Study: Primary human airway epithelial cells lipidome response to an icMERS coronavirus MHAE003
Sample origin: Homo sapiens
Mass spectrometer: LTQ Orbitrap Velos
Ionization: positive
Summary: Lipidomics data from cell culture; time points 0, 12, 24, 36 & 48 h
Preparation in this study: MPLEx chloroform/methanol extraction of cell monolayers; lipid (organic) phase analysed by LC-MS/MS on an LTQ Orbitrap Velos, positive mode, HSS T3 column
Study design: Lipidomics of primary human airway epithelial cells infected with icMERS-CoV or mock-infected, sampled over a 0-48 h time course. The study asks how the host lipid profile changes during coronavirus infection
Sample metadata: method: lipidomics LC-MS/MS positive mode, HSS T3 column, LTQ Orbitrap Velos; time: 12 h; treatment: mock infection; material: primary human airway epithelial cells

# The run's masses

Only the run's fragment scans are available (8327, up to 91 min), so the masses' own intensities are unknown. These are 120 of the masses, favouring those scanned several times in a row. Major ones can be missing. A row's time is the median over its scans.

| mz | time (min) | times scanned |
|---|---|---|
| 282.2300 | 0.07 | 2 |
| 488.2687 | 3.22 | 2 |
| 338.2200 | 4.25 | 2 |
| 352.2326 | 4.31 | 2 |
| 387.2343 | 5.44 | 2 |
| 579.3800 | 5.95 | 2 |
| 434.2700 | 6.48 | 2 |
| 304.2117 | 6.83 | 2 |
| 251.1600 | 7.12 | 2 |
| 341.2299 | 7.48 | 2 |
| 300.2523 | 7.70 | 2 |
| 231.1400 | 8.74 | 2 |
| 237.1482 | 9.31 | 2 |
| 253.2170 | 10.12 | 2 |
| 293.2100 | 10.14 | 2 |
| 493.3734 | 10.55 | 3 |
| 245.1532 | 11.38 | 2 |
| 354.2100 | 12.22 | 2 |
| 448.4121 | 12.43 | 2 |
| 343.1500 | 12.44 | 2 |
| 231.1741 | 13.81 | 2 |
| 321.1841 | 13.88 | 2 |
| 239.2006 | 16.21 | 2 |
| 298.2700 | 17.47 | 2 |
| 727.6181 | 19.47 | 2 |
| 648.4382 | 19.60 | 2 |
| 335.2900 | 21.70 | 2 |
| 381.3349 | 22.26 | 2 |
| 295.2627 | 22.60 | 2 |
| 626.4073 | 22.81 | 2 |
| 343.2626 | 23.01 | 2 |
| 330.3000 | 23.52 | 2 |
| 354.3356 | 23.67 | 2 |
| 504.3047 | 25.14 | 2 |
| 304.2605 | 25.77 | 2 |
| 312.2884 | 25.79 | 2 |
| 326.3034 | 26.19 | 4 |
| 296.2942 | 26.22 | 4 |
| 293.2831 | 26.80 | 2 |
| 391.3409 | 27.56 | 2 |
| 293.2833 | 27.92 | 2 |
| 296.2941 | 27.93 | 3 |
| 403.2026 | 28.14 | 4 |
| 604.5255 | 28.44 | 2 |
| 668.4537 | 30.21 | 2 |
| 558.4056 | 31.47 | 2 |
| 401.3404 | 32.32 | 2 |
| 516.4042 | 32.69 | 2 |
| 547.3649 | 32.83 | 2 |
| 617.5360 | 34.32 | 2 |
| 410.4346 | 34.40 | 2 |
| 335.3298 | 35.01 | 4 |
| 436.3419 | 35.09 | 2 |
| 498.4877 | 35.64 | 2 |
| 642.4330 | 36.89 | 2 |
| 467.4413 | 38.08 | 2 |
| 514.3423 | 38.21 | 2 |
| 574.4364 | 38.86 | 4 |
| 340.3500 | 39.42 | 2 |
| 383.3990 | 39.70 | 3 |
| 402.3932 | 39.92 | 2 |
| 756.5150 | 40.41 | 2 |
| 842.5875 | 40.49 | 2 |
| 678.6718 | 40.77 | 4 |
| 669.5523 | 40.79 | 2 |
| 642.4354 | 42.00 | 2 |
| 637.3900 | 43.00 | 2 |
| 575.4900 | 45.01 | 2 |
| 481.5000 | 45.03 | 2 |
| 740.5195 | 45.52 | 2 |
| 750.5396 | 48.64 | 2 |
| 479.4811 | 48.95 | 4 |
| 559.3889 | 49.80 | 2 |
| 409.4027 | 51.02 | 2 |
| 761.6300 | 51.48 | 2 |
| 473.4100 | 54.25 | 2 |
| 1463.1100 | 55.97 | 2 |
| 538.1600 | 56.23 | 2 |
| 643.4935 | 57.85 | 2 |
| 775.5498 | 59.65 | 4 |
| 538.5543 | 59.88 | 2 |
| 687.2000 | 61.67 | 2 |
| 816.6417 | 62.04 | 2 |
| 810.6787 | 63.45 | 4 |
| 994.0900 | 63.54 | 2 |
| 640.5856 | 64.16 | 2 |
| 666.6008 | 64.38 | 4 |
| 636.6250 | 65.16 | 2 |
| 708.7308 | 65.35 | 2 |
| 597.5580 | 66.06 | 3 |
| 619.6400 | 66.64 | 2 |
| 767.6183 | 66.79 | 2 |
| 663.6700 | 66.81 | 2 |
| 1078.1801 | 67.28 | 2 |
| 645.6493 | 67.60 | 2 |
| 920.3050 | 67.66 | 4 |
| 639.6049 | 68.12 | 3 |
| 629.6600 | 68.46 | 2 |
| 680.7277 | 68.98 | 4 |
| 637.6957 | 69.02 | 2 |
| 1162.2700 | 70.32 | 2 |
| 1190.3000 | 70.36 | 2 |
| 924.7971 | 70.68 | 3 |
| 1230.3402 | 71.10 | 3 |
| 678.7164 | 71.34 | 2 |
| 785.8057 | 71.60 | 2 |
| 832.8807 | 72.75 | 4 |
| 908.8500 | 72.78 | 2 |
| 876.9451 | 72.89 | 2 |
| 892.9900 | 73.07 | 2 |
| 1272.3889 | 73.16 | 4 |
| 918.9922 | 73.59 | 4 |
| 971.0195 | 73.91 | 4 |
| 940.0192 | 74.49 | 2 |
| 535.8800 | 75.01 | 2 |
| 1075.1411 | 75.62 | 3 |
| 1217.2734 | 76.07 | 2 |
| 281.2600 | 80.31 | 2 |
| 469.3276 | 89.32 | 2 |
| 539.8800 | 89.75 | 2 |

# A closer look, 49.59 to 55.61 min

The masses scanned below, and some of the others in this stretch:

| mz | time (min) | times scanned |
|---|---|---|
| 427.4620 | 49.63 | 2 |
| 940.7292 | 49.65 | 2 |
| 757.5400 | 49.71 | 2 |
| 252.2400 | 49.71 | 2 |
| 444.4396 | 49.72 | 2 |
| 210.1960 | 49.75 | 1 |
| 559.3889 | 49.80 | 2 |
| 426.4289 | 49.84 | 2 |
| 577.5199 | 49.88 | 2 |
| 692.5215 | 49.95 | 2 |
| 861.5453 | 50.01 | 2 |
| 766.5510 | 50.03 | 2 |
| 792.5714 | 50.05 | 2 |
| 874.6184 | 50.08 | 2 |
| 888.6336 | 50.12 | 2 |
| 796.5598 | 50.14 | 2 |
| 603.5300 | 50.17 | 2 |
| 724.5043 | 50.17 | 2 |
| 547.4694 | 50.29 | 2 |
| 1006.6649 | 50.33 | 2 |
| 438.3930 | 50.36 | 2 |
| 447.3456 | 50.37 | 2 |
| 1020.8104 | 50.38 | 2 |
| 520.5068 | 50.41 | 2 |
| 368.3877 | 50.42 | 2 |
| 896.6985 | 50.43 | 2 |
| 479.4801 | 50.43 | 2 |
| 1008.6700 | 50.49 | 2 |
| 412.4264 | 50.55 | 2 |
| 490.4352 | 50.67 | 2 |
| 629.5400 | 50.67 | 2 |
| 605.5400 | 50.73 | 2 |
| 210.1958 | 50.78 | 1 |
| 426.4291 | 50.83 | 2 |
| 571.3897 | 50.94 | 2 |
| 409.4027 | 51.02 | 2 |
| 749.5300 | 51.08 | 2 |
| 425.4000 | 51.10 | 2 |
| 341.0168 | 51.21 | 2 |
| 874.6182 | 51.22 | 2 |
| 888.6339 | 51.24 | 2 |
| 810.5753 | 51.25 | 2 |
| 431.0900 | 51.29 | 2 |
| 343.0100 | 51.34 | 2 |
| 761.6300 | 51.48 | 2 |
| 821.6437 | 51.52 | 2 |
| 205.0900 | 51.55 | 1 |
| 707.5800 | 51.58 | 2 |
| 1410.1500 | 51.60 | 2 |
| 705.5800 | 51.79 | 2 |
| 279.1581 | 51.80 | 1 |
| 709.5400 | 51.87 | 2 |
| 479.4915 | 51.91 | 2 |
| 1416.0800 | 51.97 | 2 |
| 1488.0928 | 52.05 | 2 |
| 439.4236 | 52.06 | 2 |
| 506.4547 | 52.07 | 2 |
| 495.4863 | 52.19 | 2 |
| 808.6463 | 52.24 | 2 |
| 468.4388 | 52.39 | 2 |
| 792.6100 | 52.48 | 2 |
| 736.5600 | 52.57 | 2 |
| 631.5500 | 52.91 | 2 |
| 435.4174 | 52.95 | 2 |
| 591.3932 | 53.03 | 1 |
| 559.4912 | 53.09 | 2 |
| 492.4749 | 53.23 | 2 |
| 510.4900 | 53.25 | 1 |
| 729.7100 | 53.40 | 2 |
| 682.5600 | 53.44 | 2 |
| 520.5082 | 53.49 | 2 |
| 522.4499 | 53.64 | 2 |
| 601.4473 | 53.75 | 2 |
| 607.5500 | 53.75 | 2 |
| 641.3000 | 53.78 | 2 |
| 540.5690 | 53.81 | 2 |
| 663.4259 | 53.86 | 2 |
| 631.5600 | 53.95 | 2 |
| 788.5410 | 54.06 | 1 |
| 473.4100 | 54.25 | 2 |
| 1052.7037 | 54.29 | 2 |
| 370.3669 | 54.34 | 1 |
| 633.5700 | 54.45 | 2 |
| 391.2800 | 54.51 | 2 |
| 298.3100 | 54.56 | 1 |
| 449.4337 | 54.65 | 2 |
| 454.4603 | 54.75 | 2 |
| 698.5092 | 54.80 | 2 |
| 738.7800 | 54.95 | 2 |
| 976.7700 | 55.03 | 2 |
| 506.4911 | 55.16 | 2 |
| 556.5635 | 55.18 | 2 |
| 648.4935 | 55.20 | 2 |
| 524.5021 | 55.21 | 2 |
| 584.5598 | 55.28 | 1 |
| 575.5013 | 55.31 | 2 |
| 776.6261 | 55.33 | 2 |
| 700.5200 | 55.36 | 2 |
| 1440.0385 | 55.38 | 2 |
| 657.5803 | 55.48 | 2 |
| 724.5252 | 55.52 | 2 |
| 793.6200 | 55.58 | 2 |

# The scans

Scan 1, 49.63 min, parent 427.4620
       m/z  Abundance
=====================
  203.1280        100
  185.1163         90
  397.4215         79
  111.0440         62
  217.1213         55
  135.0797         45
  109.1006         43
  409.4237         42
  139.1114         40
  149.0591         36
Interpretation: Small ions: 109.1006 C8H13+.

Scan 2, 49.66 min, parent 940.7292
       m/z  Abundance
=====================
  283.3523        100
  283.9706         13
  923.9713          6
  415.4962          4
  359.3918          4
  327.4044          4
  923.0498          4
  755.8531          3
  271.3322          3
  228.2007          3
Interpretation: Ion formula C50H102NO14+; adduct and structure open. This scan alone may not settle the call. Much of the strong signal is not assigned to this ion.

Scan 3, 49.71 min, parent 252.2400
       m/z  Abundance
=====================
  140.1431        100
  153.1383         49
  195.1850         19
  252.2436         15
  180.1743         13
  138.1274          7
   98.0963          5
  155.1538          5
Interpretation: Unassigned.

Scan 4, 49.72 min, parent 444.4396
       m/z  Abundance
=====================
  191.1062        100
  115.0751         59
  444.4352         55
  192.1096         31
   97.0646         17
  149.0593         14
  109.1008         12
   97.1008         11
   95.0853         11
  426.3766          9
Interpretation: Ion formula probably C27H58NO3+.

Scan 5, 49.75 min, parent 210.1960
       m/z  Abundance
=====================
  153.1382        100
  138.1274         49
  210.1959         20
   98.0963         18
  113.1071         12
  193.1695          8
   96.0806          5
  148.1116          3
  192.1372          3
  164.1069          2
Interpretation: Likely formula C12H23N3 ([M+H]+, ion C12H24N3+).
Peak assignments:
96.0806 = C6H10N+
98.0963 = C6H12N+
113.1071 = C6H13N2+ loss of C6H11N
138.1274 = C9H16N+ loss of C3H8N2
153.1382 = C9H17N2+ loss of C3H7N
193.1695 = C12H21N2+ loss of NH3
210.1959 = C12H24N3+ (precursor)

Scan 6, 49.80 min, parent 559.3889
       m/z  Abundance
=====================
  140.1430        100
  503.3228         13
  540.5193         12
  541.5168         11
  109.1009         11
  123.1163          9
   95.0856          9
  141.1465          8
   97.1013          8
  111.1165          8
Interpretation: Small ions: 140.1430 C9H18N+, 123.1163 C9H15+, 111.1165 C8H15+, 109.1009 C8H13+, 97.1013 C7H13+, 95.0856 C7H11+.

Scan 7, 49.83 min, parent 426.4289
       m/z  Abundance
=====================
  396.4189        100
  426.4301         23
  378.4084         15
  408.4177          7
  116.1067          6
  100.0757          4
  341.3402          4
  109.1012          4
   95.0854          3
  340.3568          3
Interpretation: Likely formula C27H55NO2 ([M+H]+, ion C27H56NO2+).
Peak assignments:
100.0757 = C5H10NO+
116.1067 = C6H14NO+
341.3402 = C22H45O2+ loss of C5H11N
378.4084 = C26H52N+ loss of CH4O2
396.4189 = C26H54NO+ loss of CH2O
408.4177 = C27H54NO+ loss of H2O
426.4301 = C27H56NO2+ (precursor)

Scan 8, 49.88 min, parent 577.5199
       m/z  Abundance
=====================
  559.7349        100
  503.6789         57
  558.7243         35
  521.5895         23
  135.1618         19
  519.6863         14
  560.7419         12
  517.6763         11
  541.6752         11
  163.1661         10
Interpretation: Reads as inorganic or metal-containing ion.

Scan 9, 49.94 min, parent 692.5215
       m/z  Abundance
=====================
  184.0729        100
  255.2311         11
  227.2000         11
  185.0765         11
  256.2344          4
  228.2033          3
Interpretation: PC 29:0, C37H74NO8P, [M+H]+; phosphatidylcholine by its class-specific fragments.
Peak assignments:
184.0729 = C5H15NO4P+
227.2000 = C14H27O2+
255.2311 = C16H31O2+

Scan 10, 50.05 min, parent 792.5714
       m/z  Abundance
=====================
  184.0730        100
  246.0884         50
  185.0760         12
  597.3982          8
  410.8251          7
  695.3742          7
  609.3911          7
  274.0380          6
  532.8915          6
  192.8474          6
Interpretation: Likely formula C42H82NO10P ([M+H]+, ion C42H83NO10P+). Class: Glycerophospholipids.
Peak assignments:
184.0730 = C5H15NO4P+
246.0884 = C10H17NO4P+

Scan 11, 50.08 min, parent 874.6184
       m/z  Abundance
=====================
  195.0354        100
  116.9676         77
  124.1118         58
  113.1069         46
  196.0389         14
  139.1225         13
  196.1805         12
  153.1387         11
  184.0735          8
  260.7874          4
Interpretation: Small ions: 153.1387 C9H17N2+, 139.1225 C8H15N2+, 124.1118 C8H14N+, 113.1069 C6H13N2+.

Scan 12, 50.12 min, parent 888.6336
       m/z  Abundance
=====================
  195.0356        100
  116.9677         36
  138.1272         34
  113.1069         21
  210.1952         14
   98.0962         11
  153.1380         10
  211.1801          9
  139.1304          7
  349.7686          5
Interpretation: Small ions: 153.1380 C9H17N2+, 138.1272 C9H16N+, 113.1069 C6H13N2+, 98.0962 C6H12N+.

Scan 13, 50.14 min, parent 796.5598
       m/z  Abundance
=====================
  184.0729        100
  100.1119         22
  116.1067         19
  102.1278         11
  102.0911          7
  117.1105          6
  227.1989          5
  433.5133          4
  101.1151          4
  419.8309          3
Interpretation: Small ions: 102.1278 C6H16N+, 100.1119 C6H14N+.

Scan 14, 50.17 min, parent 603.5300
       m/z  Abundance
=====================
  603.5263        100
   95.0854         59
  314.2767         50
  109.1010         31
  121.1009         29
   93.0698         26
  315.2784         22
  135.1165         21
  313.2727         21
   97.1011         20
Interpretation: Small ions: 135.1165 C10H15+, 121.1009 C9H13+, 109.1010 C8H13+, 97.1011 C7H13+, 95.0854 C7H11+, 93.0698 C7H9+.

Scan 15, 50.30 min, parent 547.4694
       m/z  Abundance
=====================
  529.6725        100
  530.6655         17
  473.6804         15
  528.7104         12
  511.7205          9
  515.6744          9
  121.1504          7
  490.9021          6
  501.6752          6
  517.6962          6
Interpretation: Ion formula C35H63O4+; adduct and structure open. This scan alone may not settle the call.

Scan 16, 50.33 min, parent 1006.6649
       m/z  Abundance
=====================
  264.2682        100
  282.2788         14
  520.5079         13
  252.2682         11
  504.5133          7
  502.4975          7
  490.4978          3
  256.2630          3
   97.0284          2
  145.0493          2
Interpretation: Likely formula C52H97NO18 ([M+H-H2O]+, ion C52H96NO17+). Class: Sphingolipids.
Peak assignments:
252.2682 = C17H34N+
264.2682 = C18H34N+
282.2788 = C18H36NO+
502.4975 = C34H64NO+
504.5133 = C34H66NO+
Structure candidates for C52H97NO18 [M+H-H2O]+, most likely first:
CCCCCCCCCCCCCC=CC(O)C(COC1OC(CO)C(OC2OC(CO)C(OC3OC(CO)C(O)C(O)C3O)C(O)C2O)C(O)C1O)NC(=O)CCCCCCCCCCCCCCC (0.24)
iGb3Cer d18:1/16:0, CCCCCCCCCCCCCC=CC(O)C(COC1OC(CO)C(OC2OC(CO)C(O)C(OC3OC(CO)C(O)C(O)C3O)C2O)C(O)C1O)NC(=O)CCCCCCCCCCCCCCC (0.06)
CCCCCCCCCCCCCC=CC(O)C(COC1OC(COC2OC(COC3OC(CO)C(O)C(O)C3O)C(O)C(O)C2O)C(O)C(O)C1O)NC(=O)CCCCCCCCCCCCCCC (0.04)
none of these (0.66)

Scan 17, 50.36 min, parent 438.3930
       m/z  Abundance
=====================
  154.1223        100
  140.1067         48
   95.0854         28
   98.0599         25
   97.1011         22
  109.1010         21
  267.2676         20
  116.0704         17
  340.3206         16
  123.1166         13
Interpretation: Likely formula C27H51NO3 ([M+H]+, ion C27H52NO3+). Class: Fatty Acyls.
Peak assignments:
95.0854 = C7H11+
97.1011 = C7H13+
98.0599 = C5H8NO+
109.1010 = C8H13+
116.0704 = C5H10NO2+
123.1166 = C9H15+
140.1067 = C8H14NO+
154.1223 = C9H16NO+
267.2676 = C18H35O+
340.3206 = C21H42NO2+ loss of C6H10O
Structure candidates for C27H51NO3 [M+H]+, most likely first:
CCCCCCCCCCCCCCCCCC(=O)ON1C(C)(C)CC(=O)CC1(C)C (in silico) (0.17)
none of these (0.83)

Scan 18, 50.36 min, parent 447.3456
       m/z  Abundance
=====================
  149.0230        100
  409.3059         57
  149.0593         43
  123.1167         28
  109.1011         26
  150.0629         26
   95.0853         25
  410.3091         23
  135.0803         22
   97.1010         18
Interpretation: Ion formula probably C28H47O4+.
Peak assignments:
95.0853 = C7H11+
97.1010 = C7H13+
109.1011 = C8H13+
123.1167 = C9H15+
135.0803 = C9H11O+
149.0230 = C8H5O3+
149.0593 = C9H9O2+
Structure candidates for C28H46O4 [M+H]+, most likely first:
Didecyl phthalate, CCCCCCCCCCOC(=O)c1ccccc1C(=O)OCCCCCCCCCC (0.18)
none of these (0.82)

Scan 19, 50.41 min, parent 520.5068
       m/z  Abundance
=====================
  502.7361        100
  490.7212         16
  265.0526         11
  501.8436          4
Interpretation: Ion formula probably C34H66NO2+. Much of the strong signal is not assigned to this ion.

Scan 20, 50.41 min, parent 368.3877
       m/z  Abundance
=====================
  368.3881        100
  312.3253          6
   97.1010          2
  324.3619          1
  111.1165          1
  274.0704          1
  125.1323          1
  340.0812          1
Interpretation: Ion formula C24H50NO+; adduct and structure open.
Peak assignments:
97.1010 = C7H13+
111.1165 = C8H15+
125.1323 = C9H17+
312.3253 = C20H42NO+ loss of C4H8
324.3619 = C22H46N+ loss of C2H4O
368.3881 = C24H50NO+ (precursor)

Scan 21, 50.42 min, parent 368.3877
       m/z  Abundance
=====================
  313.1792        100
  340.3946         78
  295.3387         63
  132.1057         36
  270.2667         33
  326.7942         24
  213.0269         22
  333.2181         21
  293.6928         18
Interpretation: Ion formula probably C24H50NO+. Much of the strong signal is not assigned to this ion.

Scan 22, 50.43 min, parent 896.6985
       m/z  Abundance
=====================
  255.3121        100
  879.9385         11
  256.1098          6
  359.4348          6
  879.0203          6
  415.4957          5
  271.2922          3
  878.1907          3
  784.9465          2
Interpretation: Ion formula probably C48H98NO13+. This scan alone may not settle the call. Much of the strong signal is not assigned to this ion.

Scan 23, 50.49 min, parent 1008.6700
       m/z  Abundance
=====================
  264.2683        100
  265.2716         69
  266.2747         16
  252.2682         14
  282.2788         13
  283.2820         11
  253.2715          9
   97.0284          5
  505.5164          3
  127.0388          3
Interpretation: Ion formula probably C52H96NO17+. The selected precursor is its M+2 isotope peak.

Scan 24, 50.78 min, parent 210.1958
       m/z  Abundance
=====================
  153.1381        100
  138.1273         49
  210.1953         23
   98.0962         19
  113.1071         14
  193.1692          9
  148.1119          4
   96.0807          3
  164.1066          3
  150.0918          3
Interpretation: Likely formula C12H23N3 ([M+H]+, ion C12H24N3+).
Peak assignments:
98.0962 = C6H12N+
113.1071 = C6H13N2+ loss of C6H11N
138.1273 = C9H16N+ loss of C3H8N2
153.1381 = C9H17N2+ loss of C3H7N
193.1692 = C12H21N2+ loss of NH3
210.1953 = C12H24N3+ (precursor)

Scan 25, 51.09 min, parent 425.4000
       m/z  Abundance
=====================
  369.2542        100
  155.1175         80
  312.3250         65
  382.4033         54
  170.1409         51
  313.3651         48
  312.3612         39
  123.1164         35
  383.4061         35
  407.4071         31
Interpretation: Small ions: 123.1164 C9H15+.

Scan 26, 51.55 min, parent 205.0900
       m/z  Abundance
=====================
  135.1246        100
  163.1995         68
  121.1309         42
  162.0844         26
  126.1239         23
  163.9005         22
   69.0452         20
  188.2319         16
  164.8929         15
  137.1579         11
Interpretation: Losses from the precursor: HNCO to 162.0844.

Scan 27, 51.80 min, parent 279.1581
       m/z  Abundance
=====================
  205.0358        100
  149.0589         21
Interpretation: Ion formula probably C16H23O4+. Much of the strong signal is not assigned to this ion.

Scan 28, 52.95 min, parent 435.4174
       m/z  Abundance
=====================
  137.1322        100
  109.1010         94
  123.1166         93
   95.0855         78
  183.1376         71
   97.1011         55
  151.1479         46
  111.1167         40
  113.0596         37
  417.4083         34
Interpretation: Ion formula C29H55O2+; adduct and structure open.
Peak assignments:
95.0855 = C7H11+
97.1011 = C7H13+
109.1010 = C8H13+
111.1167 = C8H15+
113.0596 = C6H9O2+
123.1166 = C9H15+
137.1322 = C10H17+
151.1479 = C11H19+
183.1376 = C11H19O2+
417.4083 = C29H53O+ loss of H2O

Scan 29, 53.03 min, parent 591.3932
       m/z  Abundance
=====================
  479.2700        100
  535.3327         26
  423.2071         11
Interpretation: Likely formula C38H55O3P ([M+H]+, ion C38H56O3P+). Class: Benzene and substituted derivatives.
Peak assignments:
423.2071 = C26H32O3P+
479.2700 = C30H40O3P+
535.3327 = C34H48O3P+ loss of C4H8
Structure candidates for C38H55O3P [M+H]+, most likely first:
(4-tert-butylphenyl) bis(2,4-ditert-butylphenyl) phosphite, CC(C)(C)c1ccc(OP(Oc2ccc(C(C)(C)C)cc2C(C)(C)C)Oc2ccc(C(C)(C)C)cc2C(C)(C)C)cc1 (0.12)
none of these (0.88)

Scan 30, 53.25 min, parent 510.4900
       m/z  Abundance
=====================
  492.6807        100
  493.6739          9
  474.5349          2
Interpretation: Ion formula probably C32H64NO3+. This scan alone may not settle the call.

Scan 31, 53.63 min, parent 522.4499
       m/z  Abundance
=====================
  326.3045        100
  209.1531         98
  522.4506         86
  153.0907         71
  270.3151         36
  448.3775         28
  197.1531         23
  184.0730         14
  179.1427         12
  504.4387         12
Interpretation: Likely formula C32H59NO4 ([M+H]+, ion C32H60NO4+).
Peak assignments:
153.0907 = C9H13O2+
179.1427 = C12H19O+
197.1531 = C12H21O2+
209.1531 = C13H21O2+
270.3151 = C18H40N+
326.3045 = C20H40NO2+
448.3775 = C28H50NO3+ loss of C4H10O
504.4387 = C32H58NO3+ loss of H2O
522.4506 = C32H60NO4+ (precursor)

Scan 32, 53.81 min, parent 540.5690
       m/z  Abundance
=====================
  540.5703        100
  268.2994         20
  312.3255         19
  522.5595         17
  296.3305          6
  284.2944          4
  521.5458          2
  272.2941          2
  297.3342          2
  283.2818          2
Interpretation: Likely formula C35H73NO2 ([M+H]+, ion C35H74NO2+).
Peak assignments:
268.2994 = C18H38N+
272.2941 = C17H38NO+
284.2944 = C18H38NO+
296.3305 = C20H42N+
312.3255 = C20H42NO+
522.5595 = C35H72NO+ loss of H2O
540.5703 = C35H74NO2+ (precursor)

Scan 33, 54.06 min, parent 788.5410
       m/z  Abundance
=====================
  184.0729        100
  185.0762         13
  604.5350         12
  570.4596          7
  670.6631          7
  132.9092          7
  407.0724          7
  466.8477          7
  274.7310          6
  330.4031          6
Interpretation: Ion formula C42H79NO10P+; adduct and structure open. Class: Glycerophospholipids.
Peak assignments:
184.0729 = C5H15NO4P+

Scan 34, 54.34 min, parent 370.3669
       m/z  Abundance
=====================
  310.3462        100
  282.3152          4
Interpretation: Ion formula C23H48NO2+; adduct and structure open. Class: Fatty Acyls.
Peak assignments:
282.3152 = C19H40N+ loss of C4H8O2
310.3462 = C21H44N+ loss of C2H4O2

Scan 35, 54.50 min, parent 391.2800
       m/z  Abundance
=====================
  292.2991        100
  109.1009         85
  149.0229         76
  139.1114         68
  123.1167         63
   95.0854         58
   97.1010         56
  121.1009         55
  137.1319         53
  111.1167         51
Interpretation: Small ions: 137.1319 C10H17+, 123.1167 C9H15+, 121.1009 C9H13+, 111.1167 C8H15+, 109.1009 C8H13+, 97.1010 C7H13+, 95.0854 C7H11+.

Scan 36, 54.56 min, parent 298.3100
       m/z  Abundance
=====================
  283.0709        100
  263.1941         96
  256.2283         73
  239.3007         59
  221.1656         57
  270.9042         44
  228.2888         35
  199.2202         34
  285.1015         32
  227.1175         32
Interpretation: Ion formula C19H40NO+; adduct and structure open. Much of the strong signal is not assigned to this ion.

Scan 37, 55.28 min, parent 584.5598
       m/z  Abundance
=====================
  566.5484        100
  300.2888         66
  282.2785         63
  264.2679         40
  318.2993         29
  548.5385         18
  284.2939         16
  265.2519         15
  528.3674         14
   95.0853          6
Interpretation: C36H73NO4, [M+H]+: Cer 36:0;O3 or an isomer (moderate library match). Only the total of carbons and double bonds is known. Class: ceramide.
Peak assignments:
95.0853 = C7H11+
264.2679 = C18H34N+
265.2519 = C18H33O+
282.2785 = C18H36NO+
284.2939 = C18H38NO+
300.2888 = C18H38NO2+
318.2993 = C18H40NO3+
548.5385 = C36H70NO2+ loss of 2 H2O
566.5484 = C36H72NO3+ loss of H2O

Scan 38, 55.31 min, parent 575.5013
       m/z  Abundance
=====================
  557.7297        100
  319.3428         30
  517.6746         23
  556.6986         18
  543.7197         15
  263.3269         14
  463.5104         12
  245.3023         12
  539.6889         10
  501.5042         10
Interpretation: Ion formula C37H67O4+; adduct and structure open. This scan alone may not settle the call. Much of the strong signal is not assigned to this ion.

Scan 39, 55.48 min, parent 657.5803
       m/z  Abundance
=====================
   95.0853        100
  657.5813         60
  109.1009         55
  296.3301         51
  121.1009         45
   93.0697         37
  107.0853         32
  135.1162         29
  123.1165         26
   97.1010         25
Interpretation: Ion formula probably C43H77O4+.
Peak assignments:
93.0697 = C7H9+
95.0853 = C7H11+
97.1010 = C7H13+
107.0853 = C8H11+
109.1009 = C8H13+
121.1009 = C9H13+
123.1165 = C9H15+
135.1162 = C10H15+
657.5813 = C43H77O4+ (precursor)

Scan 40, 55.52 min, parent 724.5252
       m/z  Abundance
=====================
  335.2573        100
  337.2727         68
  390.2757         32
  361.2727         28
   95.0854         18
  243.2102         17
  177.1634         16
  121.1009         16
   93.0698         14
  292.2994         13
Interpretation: Likely formula C41H74NO7P ([M+H]+, ion C41H75NO7P+).
Peak assignments:
93.0698 = C7H9+
95.0854 = C7H11+
121.1009 = C9H13+
177.1634 = C13H21+
243.2102 = C18H27+
292.2994 = C20H38N+
335.2573 = C21H35O3+
337.2727 = C21H37O3+
361.2727 = C23H37O3+
390.2757 = C20H41NO4P+

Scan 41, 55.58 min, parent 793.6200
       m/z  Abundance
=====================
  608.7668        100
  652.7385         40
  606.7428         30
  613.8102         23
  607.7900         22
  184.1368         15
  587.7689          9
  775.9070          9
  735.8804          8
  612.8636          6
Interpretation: Ion formula probably C46H86N2O6P+. This scan alone may not settle the call. Much of the strong signal is not assigned to this ion.

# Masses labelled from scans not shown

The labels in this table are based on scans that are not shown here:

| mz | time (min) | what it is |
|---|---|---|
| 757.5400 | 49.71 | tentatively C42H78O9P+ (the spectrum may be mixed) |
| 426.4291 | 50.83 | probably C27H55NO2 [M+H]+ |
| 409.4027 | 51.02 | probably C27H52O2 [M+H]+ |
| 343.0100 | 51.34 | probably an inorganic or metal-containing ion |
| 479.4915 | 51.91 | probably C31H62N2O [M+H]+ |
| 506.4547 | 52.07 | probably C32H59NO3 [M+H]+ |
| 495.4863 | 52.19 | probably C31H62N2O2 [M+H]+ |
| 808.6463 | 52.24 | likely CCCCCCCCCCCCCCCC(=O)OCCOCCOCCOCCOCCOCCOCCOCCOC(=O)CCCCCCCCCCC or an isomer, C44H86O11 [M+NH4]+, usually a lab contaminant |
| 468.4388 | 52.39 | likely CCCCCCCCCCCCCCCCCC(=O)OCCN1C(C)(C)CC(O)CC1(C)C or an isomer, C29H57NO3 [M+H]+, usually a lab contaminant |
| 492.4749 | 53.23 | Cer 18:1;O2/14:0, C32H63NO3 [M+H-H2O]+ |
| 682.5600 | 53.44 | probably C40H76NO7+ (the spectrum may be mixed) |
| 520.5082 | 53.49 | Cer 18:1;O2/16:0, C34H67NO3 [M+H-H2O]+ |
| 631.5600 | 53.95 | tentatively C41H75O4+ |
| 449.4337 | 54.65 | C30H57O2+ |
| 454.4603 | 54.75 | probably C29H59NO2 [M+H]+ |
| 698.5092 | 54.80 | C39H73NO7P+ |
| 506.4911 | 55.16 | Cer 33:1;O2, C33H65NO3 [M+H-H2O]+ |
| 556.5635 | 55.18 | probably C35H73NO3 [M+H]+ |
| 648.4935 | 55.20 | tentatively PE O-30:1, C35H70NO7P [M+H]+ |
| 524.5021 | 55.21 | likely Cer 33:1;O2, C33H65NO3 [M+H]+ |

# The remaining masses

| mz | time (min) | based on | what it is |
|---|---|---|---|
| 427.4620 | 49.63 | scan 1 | unlabelled |
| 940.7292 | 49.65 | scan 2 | probably C50H102NO14+ (the spectrum may be mixed) |
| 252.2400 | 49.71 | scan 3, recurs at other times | unlabelled (perhaps background, or a peak's tail) |
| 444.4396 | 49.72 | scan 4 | tentatively C27H58NO3+ |
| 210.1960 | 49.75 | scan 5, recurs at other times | probably C12H23N3 [M+H]+ (perhaps background, or a peak's tail) |
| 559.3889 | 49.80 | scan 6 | unlabelled |
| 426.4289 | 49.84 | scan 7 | probably C27H55NO2 [M+H]+ |
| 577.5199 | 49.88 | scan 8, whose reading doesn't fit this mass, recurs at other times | unlabelled (perhaps background, or a peak's tail) |
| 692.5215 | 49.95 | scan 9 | PC 29:0, C37H74NO8P [M+H]+ |
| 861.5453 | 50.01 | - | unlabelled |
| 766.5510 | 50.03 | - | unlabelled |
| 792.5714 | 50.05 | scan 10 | probably C42H82NO10P [M+H]+ |
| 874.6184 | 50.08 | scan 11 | unlabelled |
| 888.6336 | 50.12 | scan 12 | unlabelled |
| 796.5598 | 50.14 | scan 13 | unlabelled |
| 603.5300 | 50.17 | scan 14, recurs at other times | unlabelled (perhaps background, or a peak's tail) |
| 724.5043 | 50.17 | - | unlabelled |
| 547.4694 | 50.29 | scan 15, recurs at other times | probably C35H63O4+ (perhaps background, or a peak's tail) |
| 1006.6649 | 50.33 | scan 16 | probably C52H97NO18 [M+H-H2O]+ |
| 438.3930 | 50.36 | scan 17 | probably C27H51NO3 [M+H]+ |
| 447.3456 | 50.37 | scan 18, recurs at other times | tentatively C28H47O4+ (perhaps background, or a peak's tail) |
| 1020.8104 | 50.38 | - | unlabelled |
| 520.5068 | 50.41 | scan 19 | tentatively C34H66NO2+ (the spectrum may be mixed) |
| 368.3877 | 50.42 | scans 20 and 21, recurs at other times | C24H50NO+ (perhaps background, or a peak's tail) |
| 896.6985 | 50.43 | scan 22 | tentatively C48H98NO13+ (the spectrum may be mixed) |
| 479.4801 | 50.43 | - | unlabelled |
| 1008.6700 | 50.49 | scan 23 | perhaps an isotope peak of C52H96NO17+ |
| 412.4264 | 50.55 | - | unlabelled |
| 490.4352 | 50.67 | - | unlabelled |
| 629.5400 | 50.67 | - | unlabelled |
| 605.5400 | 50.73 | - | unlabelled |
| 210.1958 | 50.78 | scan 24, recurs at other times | probably C12H23N3 [M+H]+ (perhaps background, or a peak's tail) |
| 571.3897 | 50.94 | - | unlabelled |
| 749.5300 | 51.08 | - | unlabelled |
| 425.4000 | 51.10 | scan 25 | unlabelled |
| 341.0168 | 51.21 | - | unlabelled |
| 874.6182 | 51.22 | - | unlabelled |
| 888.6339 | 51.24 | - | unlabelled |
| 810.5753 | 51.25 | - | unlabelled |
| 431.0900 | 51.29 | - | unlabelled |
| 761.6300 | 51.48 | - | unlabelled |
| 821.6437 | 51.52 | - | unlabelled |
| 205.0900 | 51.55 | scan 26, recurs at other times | unlabelled (perhaps background, or a peak's tail) |
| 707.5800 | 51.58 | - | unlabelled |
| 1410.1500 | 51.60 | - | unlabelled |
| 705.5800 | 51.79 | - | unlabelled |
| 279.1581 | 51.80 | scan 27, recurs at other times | tentatively C16H23O4+ (the spectrum may be mixed) (perhaps background, or a peak's tail) |
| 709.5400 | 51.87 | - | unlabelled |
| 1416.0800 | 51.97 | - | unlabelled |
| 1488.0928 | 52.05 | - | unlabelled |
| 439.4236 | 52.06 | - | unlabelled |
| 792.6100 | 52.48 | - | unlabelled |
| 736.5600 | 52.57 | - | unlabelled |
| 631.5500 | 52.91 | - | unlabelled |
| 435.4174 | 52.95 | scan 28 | C29H55O2+ |
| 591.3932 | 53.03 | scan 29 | probably C38H55O3P [M+H]+ |
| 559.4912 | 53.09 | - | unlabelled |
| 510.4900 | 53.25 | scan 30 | tentatively C32H64NO3+ |
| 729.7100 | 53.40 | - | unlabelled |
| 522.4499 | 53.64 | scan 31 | probably C32H59NO4 [M+H]+ |
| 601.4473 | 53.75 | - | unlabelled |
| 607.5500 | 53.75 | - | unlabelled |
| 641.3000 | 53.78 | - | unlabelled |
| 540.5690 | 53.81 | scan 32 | probably C35H73NO2 [M+H]+ |
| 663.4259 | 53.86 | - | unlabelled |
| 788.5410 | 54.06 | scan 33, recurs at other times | C42H79NO10P+ (perhaps background, or a peak's tail) |
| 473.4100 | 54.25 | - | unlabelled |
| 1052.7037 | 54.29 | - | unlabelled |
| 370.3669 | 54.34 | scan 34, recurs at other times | C23H48NO2+ (perhaps background, or a peak's tail) |
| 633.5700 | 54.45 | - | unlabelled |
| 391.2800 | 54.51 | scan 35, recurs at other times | unlabelled (perhaps background, or a peak's tail) |
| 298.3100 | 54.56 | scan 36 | probably C19H40NO+ (the spectrum may be mixed) |
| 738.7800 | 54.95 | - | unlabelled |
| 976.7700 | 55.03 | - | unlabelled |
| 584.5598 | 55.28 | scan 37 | tentatively Cer 36:0;O3 or an isomer, C36H73NO4 [M+H]+ |
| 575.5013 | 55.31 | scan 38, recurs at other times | probably C37H67O4+ (the spectrum may be mixed) (perhaps background, or a peak's tail) |
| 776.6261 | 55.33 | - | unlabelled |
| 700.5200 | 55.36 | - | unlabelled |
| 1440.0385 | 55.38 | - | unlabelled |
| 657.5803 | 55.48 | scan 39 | tentatively C43H77O4+ |
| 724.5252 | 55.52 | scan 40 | probably C41H74NO7P [M+H]+ |
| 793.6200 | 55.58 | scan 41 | tentatively C46H86N2O6P+ (the spectrum may be mixed) |